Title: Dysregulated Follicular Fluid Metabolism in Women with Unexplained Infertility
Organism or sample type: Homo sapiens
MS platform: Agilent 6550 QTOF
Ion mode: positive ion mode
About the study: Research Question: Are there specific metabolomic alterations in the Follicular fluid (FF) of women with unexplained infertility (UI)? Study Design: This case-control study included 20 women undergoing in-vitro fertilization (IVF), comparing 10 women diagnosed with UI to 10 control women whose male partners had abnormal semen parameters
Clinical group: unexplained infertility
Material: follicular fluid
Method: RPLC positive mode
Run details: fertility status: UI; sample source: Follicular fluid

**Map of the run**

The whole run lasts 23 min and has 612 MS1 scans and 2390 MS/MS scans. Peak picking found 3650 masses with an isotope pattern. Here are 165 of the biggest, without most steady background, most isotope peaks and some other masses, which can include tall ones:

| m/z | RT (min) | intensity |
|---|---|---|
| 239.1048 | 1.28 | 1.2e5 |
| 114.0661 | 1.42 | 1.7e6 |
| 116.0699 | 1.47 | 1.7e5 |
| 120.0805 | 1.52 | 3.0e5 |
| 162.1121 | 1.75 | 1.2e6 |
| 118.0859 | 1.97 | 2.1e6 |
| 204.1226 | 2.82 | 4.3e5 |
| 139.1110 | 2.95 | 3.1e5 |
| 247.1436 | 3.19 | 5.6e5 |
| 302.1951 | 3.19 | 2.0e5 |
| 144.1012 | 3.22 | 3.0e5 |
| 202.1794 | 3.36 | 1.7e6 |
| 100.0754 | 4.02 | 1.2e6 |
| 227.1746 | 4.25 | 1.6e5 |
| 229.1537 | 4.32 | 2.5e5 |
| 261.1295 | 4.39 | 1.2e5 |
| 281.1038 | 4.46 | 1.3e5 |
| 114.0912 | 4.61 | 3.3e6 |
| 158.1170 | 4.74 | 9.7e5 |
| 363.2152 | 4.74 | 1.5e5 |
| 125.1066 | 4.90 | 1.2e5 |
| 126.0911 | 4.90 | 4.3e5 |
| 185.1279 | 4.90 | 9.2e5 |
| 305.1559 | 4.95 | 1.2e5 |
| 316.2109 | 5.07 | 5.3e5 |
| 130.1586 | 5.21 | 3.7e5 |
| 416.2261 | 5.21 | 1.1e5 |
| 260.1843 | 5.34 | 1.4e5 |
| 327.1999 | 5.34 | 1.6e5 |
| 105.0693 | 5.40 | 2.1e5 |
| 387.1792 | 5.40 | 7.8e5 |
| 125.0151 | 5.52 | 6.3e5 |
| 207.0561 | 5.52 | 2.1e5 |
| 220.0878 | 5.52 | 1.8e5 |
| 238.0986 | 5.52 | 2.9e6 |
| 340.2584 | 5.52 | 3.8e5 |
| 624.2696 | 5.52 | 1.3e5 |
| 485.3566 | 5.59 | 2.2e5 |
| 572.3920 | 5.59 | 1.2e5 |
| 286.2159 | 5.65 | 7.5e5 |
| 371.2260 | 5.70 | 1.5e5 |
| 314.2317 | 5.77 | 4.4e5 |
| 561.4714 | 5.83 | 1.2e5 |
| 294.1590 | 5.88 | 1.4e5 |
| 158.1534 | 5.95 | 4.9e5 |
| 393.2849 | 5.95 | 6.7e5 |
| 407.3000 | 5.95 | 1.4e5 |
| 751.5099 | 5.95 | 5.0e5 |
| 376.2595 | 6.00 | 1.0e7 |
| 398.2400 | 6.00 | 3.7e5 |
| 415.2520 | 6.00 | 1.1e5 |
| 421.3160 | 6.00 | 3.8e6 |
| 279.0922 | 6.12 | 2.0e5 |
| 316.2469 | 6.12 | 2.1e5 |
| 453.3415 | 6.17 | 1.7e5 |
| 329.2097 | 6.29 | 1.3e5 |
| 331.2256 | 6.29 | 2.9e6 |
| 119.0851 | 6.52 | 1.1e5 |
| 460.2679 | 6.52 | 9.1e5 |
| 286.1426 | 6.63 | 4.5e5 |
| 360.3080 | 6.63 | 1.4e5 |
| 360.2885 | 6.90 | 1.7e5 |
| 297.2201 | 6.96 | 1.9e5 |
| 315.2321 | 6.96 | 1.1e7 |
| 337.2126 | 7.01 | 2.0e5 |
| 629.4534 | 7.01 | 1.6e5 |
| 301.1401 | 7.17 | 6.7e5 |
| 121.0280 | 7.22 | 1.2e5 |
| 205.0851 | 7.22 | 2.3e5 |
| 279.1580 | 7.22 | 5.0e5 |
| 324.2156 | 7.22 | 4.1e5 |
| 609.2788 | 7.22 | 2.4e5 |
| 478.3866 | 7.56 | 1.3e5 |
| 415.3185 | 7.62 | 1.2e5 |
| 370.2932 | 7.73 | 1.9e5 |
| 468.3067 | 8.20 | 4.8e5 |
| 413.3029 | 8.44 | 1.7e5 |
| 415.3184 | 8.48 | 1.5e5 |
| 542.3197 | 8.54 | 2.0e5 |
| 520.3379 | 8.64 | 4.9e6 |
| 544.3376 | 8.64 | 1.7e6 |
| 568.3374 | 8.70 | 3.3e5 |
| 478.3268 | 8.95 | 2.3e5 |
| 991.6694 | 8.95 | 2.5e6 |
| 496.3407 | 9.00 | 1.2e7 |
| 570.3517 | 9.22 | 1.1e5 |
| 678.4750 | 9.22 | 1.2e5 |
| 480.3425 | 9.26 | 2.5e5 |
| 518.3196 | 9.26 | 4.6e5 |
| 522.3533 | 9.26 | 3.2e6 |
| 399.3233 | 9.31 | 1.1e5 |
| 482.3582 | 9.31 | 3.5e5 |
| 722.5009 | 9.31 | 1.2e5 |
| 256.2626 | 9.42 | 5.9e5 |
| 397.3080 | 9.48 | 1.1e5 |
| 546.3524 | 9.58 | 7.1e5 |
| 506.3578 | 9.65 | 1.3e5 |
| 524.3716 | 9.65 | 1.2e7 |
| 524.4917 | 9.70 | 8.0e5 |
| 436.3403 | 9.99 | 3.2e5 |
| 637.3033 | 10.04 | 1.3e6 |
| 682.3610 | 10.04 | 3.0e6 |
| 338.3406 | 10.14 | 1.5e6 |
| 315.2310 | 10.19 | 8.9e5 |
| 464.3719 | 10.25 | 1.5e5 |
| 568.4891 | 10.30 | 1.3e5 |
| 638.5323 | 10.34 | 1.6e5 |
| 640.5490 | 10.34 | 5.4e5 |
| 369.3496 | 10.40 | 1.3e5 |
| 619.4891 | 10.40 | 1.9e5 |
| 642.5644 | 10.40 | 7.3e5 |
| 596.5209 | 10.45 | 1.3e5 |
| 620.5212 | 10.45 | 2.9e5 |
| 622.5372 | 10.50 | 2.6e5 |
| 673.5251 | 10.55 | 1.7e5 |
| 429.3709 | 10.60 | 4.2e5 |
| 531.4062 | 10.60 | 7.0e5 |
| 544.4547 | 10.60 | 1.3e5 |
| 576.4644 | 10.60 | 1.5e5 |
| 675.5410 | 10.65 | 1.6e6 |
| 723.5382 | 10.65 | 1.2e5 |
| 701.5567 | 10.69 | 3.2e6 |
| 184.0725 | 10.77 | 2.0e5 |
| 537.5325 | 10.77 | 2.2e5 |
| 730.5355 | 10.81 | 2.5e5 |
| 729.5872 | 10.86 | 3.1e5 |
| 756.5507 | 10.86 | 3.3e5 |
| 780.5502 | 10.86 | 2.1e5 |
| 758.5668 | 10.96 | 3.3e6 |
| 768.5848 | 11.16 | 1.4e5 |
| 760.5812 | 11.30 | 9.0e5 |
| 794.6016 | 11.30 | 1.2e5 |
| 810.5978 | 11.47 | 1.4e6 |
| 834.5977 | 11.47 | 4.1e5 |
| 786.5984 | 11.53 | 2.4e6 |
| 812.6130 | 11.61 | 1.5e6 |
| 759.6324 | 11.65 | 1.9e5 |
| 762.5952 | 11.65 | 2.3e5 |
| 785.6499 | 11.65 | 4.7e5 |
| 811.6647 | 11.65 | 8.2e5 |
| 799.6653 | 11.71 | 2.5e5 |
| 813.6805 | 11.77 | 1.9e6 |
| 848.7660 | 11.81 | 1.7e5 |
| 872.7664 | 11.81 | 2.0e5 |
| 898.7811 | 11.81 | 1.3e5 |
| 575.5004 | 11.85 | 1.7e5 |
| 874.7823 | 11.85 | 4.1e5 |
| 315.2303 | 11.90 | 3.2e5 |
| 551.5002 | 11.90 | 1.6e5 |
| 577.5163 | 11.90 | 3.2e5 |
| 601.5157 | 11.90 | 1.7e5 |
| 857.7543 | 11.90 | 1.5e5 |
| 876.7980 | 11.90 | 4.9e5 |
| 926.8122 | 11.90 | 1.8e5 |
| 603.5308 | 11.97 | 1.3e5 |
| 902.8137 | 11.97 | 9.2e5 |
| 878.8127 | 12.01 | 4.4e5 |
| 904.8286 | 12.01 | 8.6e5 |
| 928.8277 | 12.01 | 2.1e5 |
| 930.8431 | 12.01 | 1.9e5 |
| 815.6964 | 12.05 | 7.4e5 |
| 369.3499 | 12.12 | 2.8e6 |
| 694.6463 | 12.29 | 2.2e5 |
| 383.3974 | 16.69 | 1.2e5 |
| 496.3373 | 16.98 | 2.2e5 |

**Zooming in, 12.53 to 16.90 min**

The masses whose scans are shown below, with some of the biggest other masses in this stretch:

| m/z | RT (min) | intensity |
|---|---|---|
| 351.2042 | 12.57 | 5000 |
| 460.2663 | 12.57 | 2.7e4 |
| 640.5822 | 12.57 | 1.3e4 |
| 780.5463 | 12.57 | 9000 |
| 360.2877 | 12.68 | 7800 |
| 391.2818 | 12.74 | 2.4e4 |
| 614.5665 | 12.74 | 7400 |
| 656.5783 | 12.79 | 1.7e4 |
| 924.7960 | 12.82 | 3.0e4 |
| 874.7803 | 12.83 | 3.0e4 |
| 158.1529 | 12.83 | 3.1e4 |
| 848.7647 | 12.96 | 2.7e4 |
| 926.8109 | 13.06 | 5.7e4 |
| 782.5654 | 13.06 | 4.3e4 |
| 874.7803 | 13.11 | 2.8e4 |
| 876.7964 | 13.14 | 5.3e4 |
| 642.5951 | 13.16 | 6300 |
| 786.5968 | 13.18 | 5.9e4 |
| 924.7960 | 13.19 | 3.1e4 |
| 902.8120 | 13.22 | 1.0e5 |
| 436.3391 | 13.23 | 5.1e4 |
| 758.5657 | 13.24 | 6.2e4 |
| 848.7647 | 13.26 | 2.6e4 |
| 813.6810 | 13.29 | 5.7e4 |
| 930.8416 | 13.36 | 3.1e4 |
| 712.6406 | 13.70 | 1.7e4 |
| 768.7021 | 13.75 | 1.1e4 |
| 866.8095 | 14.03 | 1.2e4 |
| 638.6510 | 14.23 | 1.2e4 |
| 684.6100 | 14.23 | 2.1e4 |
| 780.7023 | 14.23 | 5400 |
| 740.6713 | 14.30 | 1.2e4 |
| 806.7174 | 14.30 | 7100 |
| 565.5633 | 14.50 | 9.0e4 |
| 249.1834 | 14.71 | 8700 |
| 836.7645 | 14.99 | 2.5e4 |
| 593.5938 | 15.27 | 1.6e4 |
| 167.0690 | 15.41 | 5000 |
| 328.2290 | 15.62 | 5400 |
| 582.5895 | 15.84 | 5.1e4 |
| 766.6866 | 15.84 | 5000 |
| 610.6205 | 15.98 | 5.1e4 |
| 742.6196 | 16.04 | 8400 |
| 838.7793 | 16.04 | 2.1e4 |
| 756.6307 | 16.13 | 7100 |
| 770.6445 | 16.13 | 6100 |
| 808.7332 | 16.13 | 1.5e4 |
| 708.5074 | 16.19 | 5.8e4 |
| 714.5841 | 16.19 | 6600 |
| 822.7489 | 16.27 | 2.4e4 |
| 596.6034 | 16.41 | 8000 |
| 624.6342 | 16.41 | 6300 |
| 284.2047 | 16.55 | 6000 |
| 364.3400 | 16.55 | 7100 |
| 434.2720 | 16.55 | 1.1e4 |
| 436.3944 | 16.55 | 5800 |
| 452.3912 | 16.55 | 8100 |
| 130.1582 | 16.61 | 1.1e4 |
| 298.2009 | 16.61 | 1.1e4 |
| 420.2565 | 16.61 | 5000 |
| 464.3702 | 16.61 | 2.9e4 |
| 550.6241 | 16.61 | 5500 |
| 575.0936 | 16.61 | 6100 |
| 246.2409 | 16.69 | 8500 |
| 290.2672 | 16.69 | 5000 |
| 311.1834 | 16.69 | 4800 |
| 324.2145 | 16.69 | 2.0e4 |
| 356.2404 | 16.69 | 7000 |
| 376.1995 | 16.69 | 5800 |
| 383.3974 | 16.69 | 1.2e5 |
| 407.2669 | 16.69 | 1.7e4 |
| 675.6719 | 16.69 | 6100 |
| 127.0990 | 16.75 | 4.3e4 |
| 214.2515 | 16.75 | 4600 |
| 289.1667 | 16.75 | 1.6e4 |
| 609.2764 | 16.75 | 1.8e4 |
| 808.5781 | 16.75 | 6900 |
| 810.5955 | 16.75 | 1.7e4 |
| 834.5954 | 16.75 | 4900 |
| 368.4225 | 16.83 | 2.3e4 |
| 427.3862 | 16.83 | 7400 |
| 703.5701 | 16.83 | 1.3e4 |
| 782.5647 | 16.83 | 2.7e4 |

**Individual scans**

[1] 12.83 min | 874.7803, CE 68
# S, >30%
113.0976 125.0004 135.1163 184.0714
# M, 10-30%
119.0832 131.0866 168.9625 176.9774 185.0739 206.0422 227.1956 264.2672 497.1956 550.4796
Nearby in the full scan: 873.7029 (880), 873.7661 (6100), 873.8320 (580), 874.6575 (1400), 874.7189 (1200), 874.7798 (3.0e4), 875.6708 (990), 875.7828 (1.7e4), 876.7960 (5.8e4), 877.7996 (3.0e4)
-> Fragments with one fitting formula: 135.1163 C10H15+.

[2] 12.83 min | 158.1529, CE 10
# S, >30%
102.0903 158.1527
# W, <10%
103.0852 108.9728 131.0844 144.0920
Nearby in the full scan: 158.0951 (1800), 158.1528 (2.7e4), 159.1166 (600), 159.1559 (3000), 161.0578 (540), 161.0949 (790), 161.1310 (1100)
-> C9H20NO+; most likely C9H19NO as [M+H]+. No structure assigned.
Annotated peaks: 102.0903 C5H12NO+ (loss of C4H8); 158.1527 C9H20NO+ (precursor)

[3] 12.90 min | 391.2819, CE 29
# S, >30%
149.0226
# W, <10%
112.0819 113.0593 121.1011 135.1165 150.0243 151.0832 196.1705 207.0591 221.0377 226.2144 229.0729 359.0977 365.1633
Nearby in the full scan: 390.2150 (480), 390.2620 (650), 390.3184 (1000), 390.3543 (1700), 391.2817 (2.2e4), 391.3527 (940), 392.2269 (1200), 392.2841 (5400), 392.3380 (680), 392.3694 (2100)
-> Tentatively Dioctyl Phthalate, CCCCCCCCOC(=O)c1ccccc1C(=O)OCCCCCCCC or a related isomer (C24H38O4, [M+H]+).
Annotated peaks: 113.0593 C6H9O2+; 149.0226 C8H5O3+

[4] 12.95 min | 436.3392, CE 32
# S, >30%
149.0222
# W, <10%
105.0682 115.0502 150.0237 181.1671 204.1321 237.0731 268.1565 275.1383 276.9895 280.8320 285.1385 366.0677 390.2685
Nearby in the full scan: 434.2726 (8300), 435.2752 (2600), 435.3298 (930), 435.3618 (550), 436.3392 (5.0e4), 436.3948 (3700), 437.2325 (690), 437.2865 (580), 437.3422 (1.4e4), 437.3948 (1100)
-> Ion formula probably C26H46NO4+.
Annotated peaks: 149.0222 C8H5O3+

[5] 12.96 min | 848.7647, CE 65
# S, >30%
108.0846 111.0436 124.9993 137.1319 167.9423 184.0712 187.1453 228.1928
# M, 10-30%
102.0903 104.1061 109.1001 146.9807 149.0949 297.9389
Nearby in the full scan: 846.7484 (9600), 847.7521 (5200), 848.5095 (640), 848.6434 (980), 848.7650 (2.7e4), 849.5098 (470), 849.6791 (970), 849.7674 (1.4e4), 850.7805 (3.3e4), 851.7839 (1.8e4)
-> Fragments with one fitting formula: 137.1319 C10H17+, 111.0436 C6H7O2+, 109.1001 C8H13+, 104.1061 C5H14NO+. Possible markers: 104.1061 (choline).

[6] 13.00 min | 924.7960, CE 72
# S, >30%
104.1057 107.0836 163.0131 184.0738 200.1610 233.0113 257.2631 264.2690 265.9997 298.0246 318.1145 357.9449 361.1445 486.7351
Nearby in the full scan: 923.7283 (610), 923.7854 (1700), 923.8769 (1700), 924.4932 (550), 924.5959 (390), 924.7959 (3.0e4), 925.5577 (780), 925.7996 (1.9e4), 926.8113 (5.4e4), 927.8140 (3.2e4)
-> Fragments with one fitting formula: 104.1057 C5H14NO+. Possible markers: 104.1057 (choline).

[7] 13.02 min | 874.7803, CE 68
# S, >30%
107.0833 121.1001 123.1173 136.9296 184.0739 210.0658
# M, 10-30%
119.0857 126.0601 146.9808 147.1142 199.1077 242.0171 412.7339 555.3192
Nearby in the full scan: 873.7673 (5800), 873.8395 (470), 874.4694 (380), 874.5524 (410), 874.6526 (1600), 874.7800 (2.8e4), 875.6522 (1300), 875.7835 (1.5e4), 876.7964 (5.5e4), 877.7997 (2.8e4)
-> Fragments with one fitting formula: 121.1001 C9H13+.

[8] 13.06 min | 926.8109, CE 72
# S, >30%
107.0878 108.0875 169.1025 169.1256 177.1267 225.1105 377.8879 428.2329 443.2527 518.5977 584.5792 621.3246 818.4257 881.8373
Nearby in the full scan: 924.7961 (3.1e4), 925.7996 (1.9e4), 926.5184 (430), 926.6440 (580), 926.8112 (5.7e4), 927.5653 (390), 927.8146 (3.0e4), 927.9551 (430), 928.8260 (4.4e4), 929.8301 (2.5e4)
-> Ion formula probably C59H108NO6+. Some main peaks are unassigned, so the spectrum may be mixed.

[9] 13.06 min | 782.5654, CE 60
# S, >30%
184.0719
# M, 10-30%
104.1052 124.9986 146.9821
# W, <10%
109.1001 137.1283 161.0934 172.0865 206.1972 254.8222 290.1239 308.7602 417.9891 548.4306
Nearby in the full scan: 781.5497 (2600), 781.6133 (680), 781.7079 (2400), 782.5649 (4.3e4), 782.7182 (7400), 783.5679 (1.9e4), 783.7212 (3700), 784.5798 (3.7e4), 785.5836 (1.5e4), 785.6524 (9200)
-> C44H81NO8P+; most likely C44H80NO8P as [M+H]+. No structure assigned. Class: Glycerophospholipids. This scan alone may not settle the call.
Annotated peaks: 124.9986 C2H6O4P+; 184.0719 C5H15NO4P+

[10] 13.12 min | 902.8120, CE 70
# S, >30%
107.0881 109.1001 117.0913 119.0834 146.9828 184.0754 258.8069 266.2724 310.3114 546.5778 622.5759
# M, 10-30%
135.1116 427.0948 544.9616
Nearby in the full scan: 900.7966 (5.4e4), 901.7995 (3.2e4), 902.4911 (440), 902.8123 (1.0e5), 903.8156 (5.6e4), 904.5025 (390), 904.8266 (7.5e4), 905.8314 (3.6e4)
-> Fragments with one fitting formula: 135.1116 C5H15N2O2+, 109.1001 C8H13+.

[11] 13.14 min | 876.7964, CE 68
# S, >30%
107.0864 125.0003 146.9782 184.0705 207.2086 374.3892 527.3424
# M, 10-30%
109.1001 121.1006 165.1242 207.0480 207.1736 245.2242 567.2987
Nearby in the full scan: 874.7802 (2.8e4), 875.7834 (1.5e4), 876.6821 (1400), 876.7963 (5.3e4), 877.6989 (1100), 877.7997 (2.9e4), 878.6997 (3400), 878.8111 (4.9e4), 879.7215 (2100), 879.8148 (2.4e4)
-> Fragments with one fitting formula: 121.1006 C9H13+, 109.1001 C8H13+.

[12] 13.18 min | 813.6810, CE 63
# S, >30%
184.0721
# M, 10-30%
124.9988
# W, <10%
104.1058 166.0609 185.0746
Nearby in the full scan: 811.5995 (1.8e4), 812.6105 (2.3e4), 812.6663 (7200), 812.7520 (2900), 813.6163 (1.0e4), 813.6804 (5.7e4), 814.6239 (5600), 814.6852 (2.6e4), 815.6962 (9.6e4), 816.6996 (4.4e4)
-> Level 3: SM 42:2;O2 | C47H93N2O6P | [M+H]+.
Annotated peaks: 124.9988 C2H6O4P+; 184.0721 C5H15NO4P+

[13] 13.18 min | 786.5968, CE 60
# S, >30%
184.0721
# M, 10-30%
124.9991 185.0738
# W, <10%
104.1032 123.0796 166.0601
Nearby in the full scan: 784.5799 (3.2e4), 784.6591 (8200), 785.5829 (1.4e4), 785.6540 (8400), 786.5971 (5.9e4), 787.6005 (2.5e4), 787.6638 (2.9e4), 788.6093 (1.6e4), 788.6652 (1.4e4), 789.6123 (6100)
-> PC 36:2, C44H84NO8P, [M+H]+; phosphatidylcholine by its class-specific fragments. Sum composition; the individual chains are not resolved.
Annotated peaks: 124.9991 C2H6O4P+; 184.0721 C5H15NO4P+

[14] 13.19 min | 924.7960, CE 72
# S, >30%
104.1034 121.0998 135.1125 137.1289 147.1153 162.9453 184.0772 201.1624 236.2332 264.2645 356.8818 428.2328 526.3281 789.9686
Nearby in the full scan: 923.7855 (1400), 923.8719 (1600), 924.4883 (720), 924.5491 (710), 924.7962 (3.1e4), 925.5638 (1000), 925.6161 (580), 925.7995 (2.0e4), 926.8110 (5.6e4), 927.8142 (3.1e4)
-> Fragments with one fitting formula: 147.1153 C11H15+, 121.0998 C9H13+.

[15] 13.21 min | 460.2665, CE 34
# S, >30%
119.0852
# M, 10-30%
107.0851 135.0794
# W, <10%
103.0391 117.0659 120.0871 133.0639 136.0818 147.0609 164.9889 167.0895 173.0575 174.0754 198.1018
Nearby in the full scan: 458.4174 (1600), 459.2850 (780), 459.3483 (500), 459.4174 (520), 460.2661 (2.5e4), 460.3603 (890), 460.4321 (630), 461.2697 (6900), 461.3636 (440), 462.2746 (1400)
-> Ion formula probably C26H38NO6+.
Annotated peaks: 107.0851 C8H11+; 119.0852 C9H11+; 135.0794 C9H11O+; 167.0895 C6H15O5+; 174.0754 C7H12NO4+

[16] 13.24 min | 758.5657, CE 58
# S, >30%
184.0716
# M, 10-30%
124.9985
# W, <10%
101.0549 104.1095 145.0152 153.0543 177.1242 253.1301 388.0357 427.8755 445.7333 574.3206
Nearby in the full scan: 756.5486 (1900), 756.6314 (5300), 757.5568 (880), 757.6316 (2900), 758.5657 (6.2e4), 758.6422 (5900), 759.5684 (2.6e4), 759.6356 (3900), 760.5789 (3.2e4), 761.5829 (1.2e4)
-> Level 3: PC 34:2 | C42H80NO8P | [M+H]+. Sum composition; the individual chains are not resolved.
Annotated peaks: 124.9985 C2H6O4P+; 184.0716 C5H15NO4P+

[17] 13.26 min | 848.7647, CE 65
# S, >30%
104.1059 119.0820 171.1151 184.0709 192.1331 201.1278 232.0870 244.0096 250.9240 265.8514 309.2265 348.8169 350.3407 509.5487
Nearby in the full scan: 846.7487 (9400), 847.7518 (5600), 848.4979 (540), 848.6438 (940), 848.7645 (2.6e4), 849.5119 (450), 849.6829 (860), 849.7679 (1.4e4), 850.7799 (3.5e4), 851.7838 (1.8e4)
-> Fragments with one fitting formula: 171.1151 C13H15+, 104.1059 C5H14NO+. Possible markers: 104.1059 (choline).

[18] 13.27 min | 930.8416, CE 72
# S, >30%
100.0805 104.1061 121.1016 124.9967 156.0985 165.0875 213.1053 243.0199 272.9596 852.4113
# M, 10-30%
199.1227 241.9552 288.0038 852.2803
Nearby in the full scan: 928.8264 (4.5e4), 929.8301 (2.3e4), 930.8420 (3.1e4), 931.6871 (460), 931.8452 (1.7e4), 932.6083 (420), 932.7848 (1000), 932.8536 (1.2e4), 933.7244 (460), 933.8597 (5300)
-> Ion formula probably C59H112NO6+. Some main peaks are unassigned, so the spectrum may be mixed.

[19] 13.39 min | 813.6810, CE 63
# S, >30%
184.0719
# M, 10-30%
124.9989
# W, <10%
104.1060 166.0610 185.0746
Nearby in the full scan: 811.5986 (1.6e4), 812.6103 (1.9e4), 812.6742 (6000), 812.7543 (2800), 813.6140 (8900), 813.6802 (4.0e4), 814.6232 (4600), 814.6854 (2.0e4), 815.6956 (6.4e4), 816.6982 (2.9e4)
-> SM 42:2;O2, C47H93N2O6P, [M+H]+; sphingomyelin by its class-specific fragments. Sum composition; the individual chains are not resolved.
Annotated peaks: 104.1060 C5H14NO+; 124.9989 C2H6O4P+; 184.0719 C5H15NO4P+

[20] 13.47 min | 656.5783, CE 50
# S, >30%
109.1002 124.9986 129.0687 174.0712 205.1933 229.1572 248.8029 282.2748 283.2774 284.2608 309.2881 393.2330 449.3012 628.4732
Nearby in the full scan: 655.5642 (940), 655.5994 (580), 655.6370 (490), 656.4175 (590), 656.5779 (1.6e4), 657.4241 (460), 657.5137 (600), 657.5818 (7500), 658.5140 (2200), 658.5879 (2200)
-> Ion formula probably C39H78NO6+. This scan alone may not settle the call. Some main peaks are unassigned, so the spectrum may be mixed.

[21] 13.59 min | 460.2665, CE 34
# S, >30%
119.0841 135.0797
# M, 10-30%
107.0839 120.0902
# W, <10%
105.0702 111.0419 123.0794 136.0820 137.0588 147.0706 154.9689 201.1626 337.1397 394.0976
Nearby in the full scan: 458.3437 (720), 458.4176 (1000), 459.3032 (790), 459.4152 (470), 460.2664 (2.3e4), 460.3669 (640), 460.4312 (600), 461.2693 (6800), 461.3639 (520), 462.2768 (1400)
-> Ion formula probably C26H38NO6+. This scan alone may not settle the call.
Annotated peaks: 105.0702 C8H9+; 119.0841 C9H11+; 123.0794 C8H11O+; 135.0797 C9H11O+; 137.0588 C8H9O2+; 201.1626 C15H21+

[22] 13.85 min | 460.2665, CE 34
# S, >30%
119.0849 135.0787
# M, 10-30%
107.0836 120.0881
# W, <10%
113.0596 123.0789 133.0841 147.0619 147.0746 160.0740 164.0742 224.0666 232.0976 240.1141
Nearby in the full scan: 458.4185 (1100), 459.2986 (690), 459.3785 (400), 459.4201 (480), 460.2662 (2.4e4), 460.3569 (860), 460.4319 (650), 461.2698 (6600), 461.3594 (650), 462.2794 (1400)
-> Ion formula probably C26H38NO6+. This scan alone may not settle the call.
Annotated peaks: 113.0596 C6H9O2+; 119.0849 C9H11+; 123.0789 C8H11O+; 135.0787 C9H11O+; 160.0740 C10H10NO+

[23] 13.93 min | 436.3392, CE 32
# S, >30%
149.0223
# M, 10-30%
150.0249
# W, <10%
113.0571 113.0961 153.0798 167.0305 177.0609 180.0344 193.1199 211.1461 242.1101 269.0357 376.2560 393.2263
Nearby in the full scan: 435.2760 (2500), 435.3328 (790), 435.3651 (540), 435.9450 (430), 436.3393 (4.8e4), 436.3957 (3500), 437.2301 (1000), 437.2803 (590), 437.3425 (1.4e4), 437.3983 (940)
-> Ion formula probably C26H46NO4+. This scan alone may not settle the call.
Annotated peaks: 113.0961 C7H13O+; 149.0223 C8H5O3+; 211.1461 C16H19+

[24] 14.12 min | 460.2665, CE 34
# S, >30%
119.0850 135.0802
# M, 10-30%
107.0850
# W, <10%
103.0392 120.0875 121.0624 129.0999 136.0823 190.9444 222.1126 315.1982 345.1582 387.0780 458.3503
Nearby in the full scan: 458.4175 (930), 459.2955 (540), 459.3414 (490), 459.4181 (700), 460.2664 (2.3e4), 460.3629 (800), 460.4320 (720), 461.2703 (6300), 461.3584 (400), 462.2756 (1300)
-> The ion is C26H38NO6+. This scan alone may not settle the call.
Annotated peaks: 103.0392 C4H7O3+; 107.0850 C8H11+; 119.0850 C9H11+; 135.0802 C9H11O+

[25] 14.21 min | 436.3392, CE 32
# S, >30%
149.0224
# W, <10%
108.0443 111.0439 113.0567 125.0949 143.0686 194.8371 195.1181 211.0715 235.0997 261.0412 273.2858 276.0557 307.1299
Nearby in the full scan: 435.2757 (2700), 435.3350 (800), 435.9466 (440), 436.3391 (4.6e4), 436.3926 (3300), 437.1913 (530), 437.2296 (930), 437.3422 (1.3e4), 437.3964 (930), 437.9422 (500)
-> Ion formula probably C26H46NO4+. This scan alone may not settle the call.
Annotated peaks: 111.0439 C6H7O2+; 125.0949 C8H13O+; 143.0686 C7H11O3+; 149.0224 C8H5O3+

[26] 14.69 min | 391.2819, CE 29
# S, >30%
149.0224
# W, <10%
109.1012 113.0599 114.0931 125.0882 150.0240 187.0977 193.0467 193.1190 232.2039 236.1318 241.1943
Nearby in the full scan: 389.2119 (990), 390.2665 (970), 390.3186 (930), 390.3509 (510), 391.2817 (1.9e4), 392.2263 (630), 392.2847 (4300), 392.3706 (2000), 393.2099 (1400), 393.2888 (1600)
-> The ion is C24H39O4+.
Possible structures for C24H38O4 [M+H]+ (probability): 0.05 Dioctyl Phthalate, CCCCCCCCOC(=O)c1ccccc1C(=O)OCCCCCCCC; 0.04 Diisooctyl phthalate, CC(C)CCCCCOC(=O)c1ccccc1C(=O)OCCCCCC(C)C; 0.04 Di-n-2-propylpentylphthalate, CCCC(CCC)COC(=O)c1ccccc1C(=O)OCC(CCC)CCC; 0.87 none of these
Annotated peaks: 109.1012 C8H13+; 113.0599 C6H9O2+; 149.0224 C8H5O3+; 241.1943 C18H25+ (loss of C6H14O4)

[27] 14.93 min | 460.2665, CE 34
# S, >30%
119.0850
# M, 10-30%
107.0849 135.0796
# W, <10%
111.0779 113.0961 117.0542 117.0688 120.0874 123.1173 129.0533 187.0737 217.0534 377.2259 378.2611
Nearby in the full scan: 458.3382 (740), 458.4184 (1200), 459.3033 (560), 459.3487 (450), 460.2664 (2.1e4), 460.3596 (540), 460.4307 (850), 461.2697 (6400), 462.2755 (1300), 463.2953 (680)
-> Ion formula probably C26H38NO6+.
Annotated peaks: 107.0849 C8H11+; 117.0542 C5H9O3+; 117.0688 C9H9+; 119.0850 C9H11+; 135.0796 C9H11O+; 187.0737 C12H11O2+

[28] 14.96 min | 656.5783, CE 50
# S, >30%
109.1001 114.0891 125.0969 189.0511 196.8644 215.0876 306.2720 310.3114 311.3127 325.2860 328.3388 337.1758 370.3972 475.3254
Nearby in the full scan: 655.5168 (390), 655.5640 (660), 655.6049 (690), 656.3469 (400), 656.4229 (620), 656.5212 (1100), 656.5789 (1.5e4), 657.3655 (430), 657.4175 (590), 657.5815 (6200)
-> Fragments with one fitting formula: 109.1001 C8H13+.

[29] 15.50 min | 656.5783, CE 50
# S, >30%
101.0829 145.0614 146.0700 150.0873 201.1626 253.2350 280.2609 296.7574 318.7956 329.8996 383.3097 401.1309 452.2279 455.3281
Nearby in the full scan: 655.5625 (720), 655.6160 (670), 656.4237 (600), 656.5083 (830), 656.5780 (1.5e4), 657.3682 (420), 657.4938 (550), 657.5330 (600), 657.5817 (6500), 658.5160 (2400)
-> Fragments with one fitting formula: 146.0700 C8H8N3+.

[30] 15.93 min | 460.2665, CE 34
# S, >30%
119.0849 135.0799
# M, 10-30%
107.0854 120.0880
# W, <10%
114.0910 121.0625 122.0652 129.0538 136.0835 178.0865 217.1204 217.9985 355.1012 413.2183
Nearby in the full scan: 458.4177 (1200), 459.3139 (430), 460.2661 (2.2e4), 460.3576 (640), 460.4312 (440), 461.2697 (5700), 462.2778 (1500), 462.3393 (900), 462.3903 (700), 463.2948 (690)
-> Ion formula probably C26H38NO6+.
Annotated peaks: 107.0854 C8H11+; 119.0849 C9H11+; 129.0538 C6H9O3+; 135.0799 C9H11O+; 217.1204 C14H17O2+

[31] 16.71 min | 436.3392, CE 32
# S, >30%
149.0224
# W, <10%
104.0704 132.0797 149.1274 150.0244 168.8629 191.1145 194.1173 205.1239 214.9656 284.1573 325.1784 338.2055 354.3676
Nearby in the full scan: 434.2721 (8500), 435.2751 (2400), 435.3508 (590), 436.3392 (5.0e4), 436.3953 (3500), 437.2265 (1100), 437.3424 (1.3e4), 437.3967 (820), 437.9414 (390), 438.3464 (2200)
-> Ion formula probably C26H46NO4+. Class: Benzene and substituted derivatives.
Annotated peaks: 104.0704 C4H10NO2+; 132.0797 C9H10N+; 149.0224 C8H5O3+; 194.1173 C11H16NO2+

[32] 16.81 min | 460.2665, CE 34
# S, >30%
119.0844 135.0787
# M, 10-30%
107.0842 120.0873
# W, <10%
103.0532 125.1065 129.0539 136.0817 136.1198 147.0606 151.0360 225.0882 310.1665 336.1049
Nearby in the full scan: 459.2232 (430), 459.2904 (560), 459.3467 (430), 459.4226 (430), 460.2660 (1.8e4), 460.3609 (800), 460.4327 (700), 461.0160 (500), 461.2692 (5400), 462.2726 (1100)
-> The ion is C26H38NO6+. This scan alone may not settle the call.
Annotated peaks: 103.0532 C8H7+; 107.0842 C8H11+; 119.0844 C9H11+; 129.0539 C6H9O3+; 135.0787 C9H11O+

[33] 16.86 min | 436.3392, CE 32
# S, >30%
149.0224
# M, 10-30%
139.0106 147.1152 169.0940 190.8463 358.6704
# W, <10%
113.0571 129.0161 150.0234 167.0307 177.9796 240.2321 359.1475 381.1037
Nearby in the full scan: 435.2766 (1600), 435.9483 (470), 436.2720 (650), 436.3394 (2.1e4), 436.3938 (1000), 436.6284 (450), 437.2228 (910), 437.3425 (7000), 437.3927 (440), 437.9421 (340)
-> Ion formula probably C26H46NO4+.
Possible structures for C26H42O4 [M+NH4]+ (probability): 0.14 Dinonyl phthalate, CCCCCCCCCOC(=O)c1ccccc1C(=O)OCCCCCCCCC; 0.05 Octyl decyl phthalate, CCCCCCCCCCOC(=O)c1ccccc1C(=O)OCCCCCCCC; 0.81 none of these
Annotated peaks: 147.1152 C11H15+; 149.0224 C8H5O3+

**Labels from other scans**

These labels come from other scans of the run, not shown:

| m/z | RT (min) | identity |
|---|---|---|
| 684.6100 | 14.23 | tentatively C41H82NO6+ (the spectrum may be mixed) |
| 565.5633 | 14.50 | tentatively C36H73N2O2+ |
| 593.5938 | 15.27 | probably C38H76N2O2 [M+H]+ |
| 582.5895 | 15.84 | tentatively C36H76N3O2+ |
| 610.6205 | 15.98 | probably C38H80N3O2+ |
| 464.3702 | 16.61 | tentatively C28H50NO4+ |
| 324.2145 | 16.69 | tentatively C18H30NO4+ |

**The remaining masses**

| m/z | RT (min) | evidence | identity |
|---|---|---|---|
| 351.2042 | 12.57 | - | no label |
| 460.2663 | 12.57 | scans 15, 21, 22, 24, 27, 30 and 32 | tentatively C26H38NO6+ |
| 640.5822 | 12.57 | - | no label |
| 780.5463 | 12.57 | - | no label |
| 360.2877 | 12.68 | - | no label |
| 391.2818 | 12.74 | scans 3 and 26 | tentatively Dioctyl Phthalate or an isomer, C24H38O4 [M+H]+, usually a lab contaminant |
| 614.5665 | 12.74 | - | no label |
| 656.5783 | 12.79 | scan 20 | tentatively C39H78NO6+ (the spectrum may be mixed) |
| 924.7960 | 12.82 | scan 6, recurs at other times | no label (perhaps background, or a peak's tail) |
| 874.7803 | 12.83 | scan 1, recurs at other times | no label (perhaps background, or a peak's tail) |
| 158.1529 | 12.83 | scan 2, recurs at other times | probably C9H19NO [M+H]+ (perhaps background, or a peak's tail) |
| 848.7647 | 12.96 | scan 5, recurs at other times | no label (perhaps background, or a peak's tail) |
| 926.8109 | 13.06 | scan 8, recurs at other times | tentatively C59H108NO6+ (the spectrum may be mixed) (perhaps background, or a peak's tail) |
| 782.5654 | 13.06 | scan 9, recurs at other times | probably C44H80NO8P [M+H]+ (perhaps background, or a peak's tail) |
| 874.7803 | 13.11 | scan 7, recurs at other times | no label (perhaps background, or a peak's tail) |
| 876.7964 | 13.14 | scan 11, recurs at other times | no label (perhaps background, or a peak's tail) |
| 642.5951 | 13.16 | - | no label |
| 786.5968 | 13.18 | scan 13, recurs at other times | PC 36:2, C44H84NO8P [M+H]+ (perhaps background, or a peak's tail) |
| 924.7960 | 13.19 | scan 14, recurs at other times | no label (perhaps background, or a peak's tail) |
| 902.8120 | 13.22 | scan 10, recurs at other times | no label (perhaps background, or a peak's tail) |
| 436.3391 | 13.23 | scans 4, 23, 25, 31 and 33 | tentatively C26H46NO4+ |
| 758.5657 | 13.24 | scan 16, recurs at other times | PC 34:2, C42H80NO8P [M+H]+ (perhaps background, or a peak's tail) |
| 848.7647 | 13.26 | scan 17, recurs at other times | no label (perhaps background, or a peak's tail) |
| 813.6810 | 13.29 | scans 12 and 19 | SM 42:2;O2, C47H93N2O6P [M+H]+ |
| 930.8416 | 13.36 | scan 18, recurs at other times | tentatively C59H112NO6+ (the spectrum may be mixed) (perhaps background, or a peak's tail) |
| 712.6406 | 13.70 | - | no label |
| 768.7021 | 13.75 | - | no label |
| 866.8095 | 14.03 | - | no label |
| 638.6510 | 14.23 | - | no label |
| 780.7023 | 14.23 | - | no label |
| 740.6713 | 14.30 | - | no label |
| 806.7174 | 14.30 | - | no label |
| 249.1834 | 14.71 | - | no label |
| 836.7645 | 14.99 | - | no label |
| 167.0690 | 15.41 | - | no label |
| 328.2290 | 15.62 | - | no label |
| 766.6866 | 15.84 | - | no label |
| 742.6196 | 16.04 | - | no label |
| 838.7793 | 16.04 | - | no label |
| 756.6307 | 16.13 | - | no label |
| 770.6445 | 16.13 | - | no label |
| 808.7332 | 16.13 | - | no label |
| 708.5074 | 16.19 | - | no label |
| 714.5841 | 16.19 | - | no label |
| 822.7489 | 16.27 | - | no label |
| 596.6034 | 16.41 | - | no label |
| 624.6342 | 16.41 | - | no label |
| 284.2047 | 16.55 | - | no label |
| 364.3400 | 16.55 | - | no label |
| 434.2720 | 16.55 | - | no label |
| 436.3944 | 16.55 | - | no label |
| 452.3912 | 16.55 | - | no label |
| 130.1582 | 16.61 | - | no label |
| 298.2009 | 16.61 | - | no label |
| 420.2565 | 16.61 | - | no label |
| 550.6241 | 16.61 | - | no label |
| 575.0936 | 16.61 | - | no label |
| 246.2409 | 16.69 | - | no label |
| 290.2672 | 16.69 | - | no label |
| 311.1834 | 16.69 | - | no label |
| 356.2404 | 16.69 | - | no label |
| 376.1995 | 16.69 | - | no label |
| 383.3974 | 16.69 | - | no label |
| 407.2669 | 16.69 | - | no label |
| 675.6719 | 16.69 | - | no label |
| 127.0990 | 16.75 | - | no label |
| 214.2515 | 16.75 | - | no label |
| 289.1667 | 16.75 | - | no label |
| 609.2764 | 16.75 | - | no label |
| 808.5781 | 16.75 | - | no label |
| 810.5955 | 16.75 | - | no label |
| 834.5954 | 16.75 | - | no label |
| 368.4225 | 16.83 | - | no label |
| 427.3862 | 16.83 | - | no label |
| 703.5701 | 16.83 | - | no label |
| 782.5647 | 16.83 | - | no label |